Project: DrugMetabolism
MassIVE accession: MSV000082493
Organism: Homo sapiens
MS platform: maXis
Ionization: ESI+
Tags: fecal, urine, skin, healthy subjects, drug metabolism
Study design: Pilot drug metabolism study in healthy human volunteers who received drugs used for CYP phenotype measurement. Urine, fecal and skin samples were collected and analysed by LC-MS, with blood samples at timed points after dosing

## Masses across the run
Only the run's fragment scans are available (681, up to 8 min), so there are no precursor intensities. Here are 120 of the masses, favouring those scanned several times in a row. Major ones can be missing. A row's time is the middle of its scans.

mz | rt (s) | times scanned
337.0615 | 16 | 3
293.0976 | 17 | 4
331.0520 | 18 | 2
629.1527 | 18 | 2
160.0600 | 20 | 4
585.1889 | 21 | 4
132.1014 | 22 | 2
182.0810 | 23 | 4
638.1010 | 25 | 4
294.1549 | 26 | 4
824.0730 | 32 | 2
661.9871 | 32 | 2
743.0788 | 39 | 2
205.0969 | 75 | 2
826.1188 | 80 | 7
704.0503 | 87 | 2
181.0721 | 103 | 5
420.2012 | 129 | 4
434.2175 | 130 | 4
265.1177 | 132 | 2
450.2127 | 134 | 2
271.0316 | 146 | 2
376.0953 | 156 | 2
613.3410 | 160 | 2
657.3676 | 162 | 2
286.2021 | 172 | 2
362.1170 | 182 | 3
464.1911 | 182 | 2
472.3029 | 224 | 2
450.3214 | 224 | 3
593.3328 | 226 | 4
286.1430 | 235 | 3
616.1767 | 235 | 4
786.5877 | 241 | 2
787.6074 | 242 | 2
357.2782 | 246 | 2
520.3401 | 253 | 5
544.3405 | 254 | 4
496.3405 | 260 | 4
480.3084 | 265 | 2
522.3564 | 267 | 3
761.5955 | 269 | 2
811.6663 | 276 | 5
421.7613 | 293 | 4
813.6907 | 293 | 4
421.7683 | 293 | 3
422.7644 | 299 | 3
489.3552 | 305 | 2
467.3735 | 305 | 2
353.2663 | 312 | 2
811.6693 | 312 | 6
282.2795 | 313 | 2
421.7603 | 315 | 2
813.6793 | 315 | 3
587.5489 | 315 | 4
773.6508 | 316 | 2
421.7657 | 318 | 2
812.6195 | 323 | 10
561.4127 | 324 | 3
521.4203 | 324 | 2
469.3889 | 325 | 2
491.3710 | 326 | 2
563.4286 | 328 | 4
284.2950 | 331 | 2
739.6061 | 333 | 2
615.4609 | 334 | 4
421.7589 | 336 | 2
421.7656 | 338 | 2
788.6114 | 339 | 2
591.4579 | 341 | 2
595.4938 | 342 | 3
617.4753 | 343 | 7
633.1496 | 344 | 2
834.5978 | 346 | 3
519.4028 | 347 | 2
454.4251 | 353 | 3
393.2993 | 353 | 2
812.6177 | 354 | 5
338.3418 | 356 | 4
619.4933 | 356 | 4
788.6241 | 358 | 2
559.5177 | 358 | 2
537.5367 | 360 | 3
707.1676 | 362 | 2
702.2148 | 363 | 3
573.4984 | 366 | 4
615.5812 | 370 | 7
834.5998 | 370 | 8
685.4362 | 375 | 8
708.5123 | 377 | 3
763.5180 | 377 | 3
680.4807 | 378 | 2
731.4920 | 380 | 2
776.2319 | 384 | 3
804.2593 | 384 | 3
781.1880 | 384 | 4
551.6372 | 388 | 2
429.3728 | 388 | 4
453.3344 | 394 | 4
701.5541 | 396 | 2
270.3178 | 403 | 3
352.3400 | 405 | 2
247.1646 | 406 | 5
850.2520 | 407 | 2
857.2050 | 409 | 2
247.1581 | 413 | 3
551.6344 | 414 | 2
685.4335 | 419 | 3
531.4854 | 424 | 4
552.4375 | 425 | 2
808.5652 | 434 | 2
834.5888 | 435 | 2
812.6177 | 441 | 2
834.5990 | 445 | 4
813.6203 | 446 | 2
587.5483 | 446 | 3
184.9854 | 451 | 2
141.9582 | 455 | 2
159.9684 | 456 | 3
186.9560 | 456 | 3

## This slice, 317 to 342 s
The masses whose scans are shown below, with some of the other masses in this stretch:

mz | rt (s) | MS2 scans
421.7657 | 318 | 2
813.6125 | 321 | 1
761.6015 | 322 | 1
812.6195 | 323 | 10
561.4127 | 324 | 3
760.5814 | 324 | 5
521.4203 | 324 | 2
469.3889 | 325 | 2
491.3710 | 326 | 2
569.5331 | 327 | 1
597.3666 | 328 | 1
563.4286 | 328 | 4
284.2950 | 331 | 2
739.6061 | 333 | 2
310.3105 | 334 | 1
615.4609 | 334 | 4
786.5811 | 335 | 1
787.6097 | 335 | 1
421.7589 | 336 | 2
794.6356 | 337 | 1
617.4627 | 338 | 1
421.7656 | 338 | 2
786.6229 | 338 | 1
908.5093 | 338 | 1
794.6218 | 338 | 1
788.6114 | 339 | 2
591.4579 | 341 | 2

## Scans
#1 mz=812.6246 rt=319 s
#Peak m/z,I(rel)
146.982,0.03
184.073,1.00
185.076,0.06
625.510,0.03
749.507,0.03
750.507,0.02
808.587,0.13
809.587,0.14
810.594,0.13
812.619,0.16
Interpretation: Likely formula C46H86NO8P ([M+H]+, ion C46H87NO8P+). Likely class: Glycerophospholipids.

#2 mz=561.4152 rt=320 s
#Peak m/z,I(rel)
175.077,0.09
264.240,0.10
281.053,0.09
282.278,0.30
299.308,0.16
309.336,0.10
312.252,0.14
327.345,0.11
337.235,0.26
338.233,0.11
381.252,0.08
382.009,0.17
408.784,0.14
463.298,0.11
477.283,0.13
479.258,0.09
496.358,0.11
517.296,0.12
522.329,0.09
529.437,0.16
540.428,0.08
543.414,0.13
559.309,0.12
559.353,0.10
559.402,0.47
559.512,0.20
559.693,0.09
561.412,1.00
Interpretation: Best ion formula, uncertain: C32H58NaO6+. A better scan would help confirm this.

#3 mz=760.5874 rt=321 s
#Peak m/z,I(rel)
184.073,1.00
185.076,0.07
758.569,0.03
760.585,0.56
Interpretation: Likely formula C42H82NO8P ([M+H]+, ion C42H83NO8P+). Likely class: Glycerophospholipids.

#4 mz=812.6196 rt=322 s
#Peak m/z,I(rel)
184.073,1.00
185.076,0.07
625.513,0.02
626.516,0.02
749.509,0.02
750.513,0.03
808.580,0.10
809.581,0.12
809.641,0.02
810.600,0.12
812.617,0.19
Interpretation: [M+H]+ of PC 38:3, C46H86NO8P (rule-based lipid annotation). Only the total of carbons and double bonds is known.

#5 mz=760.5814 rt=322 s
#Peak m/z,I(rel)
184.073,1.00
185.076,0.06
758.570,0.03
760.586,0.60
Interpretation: phosphatidylcholine; PC 34:1; C42H82NO8P; [M+H]+. Only the total of carbons and double bonds is known.

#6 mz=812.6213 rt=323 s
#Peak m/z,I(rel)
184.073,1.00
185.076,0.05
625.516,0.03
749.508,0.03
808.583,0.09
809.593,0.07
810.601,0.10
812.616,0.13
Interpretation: [M+H]+ of PC 38:3, C46H86NO8P.

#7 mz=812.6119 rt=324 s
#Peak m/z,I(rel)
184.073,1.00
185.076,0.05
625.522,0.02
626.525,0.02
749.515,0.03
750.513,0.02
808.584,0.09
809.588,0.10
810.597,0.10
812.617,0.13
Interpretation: Fragments are those of a phosphatidylcholine. Mass fits PC 38:3, C46H86NO8P, as [M+H]+. Only the total of carbons and double bonds is known.

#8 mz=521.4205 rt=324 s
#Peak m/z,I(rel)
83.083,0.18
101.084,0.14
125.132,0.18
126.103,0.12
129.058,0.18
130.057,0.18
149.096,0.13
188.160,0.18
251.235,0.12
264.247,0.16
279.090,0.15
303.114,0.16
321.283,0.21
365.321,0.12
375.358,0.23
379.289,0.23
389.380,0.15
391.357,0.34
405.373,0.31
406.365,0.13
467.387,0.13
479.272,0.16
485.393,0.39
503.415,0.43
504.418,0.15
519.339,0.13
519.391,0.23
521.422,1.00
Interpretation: Best ion formula, uncertain: C32H57O5+. A better scan would help confirm this.

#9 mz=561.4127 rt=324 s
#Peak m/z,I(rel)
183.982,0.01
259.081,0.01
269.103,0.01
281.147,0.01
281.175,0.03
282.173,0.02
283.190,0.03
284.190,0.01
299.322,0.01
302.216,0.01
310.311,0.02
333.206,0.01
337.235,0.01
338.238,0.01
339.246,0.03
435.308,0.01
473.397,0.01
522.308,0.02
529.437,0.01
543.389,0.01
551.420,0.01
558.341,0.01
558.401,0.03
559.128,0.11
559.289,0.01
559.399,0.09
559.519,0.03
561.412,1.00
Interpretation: Best ion formula, uncertain: C32H58NaO6+. A better scan would help confirm this.

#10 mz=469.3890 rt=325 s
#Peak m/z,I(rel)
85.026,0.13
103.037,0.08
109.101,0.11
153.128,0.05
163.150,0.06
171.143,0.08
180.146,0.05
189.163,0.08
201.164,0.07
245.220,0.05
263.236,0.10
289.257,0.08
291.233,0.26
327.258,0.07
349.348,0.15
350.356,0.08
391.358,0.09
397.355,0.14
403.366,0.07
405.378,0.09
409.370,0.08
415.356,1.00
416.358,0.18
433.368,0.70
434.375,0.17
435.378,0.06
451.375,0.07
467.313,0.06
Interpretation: Assigned product ions: 433.368 C28H49O3+, 415.356 C28H47O2+, 391.358 C26H47O2+, 349.348 C24H45O+, 263.236 C18H31O+, 109.101 C8H13+. Best ion formula, uncertain: C28H53O5+.

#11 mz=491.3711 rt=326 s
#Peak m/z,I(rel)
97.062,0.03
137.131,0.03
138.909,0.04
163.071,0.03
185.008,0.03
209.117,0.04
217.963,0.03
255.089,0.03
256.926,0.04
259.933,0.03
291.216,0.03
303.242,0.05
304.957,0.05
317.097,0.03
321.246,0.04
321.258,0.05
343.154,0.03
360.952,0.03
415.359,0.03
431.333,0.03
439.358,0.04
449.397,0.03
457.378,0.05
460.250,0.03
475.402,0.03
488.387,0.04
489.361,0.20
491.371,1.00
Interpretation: Best ion formula, uncertain: C30H51O5+. A better scan would help confirm this.

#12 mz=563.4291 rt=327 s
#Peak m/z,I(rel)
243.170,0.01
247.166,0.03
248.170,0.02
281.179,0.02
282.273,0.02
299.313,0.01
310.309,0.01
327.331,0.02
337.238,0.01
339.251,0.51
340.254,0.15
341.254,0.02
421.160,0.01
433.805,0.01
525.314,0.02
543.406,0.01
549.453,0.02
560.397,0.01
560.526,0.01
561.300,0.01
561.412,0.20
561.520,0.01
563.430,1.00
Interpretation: Best ion formula, uncertain: C32H60NaO6+.

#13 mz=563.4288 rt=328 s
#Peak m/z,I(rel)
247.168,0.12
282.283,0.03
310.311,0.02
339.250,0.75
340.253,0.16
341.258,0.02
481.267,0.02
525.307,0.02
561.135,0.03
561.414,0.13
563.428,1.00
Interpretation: Best ion formula, uncertain: C34H59O6+. A better scan would help confirm this.

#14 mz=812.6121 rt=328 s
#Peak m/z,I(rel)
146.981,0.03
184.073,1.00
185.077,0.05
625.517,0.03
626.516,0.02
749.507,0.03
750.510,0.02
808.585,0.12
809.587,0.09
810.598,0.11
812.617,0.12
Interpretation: Likely formula C46H86NO8P ([M+H]+, ion C46H87NO8P+). Likely class: Glycerophospholipids.

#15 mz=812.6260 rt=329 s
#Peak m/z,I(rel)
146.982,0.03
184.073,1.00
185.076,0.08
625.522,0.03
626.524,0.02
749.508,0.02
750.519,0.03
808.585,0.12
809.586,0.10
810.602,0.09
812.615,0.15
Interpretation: [M+H]+ of PC 38:3, C46H86NO8P.

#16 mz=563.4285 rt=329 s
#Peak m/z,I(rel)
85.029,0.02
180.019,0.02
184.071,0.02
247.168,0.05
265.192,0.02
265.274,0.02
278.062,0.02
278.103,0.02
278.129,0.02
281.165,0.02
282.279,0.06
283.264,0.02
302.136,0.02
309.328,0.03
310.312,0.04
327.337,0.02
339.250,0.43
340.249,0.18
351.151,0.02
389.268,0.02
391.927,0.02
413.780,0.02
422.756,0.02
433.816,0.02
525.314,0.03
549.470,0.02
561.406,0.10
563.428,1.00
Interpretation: Likely formula C32H60O6 ([M+Na]+, ion C32H60NaO6+). A better scan would help confirm this.

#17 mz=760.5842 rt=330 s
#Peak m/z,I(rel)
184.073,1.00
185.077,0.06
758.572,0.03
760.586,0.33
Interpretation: Likely formula C42H82NO8P ([M+H]+, ion C42H83NO8P+). Likely class: Glycerophospholipids. A better scan would help confirm this.

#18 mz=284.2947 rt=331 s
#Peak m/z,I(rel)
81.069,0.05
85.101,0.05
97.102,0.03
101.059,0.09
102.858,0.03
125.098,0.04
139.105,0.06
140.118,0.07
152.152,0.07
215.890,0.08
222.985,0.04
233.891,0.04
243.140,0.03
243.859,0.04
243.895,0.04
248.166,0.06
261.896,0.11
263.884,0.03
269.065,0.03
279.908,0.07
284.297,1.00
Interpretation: Low-mass fragments fit 97.102 C7H13+, 85.101 C6H13+.

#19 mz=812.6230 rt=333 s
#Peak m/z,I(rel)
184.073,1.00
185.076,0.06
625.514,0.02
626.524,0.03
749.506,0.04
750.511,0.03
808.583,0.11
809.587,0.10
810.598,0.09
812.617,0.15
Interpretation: Likely formula C46H86NO8P ([M+H]+, ion C46H87NO8P+). Likely class: Glycerophospholipids.

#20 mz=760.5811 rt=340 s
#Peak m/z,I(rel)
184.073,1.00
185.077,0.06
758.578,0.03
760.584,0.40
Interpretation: Likely formula C42H82NO8P ([M+H]+, ion C42H83NO8P+). Likely class: Glycerophospholipids.

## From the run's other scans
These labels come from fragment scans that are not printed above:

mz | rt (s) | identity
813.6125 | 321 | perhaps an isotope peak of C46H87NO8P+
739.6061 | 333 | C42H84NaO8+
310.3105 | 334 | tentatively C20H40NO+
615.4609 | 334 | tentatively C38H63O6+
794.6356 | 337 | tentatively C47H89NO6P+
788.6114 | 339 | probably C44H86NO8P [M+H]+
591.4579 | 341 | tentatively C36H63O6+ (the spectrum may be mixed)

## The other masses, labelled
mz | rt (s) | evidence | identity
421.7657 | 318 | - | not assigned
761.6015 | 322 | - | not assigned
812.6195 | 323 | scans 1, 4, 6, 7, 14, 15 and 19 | PC 38:3, C46H86NO8P [M+H]+
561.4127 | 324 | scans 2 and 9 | tentatively C32H58NaO6+
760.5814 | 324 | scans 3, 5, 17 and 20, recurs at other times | PC 34:1, C42H82NO8P [M+H]+ (perhaps background, or a peak's tail)
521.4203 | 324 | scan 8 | tentatively C32H57O5+
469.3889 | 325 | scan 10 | tentatively C28H53O5+
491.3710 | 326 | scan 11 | tentatively C30H51O5+
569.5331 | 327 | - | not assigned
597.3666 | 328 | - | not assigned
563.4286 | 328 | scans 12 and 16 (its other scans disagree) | probably C32H60O6 [M+Na]+
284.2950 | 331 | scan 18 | not assigned
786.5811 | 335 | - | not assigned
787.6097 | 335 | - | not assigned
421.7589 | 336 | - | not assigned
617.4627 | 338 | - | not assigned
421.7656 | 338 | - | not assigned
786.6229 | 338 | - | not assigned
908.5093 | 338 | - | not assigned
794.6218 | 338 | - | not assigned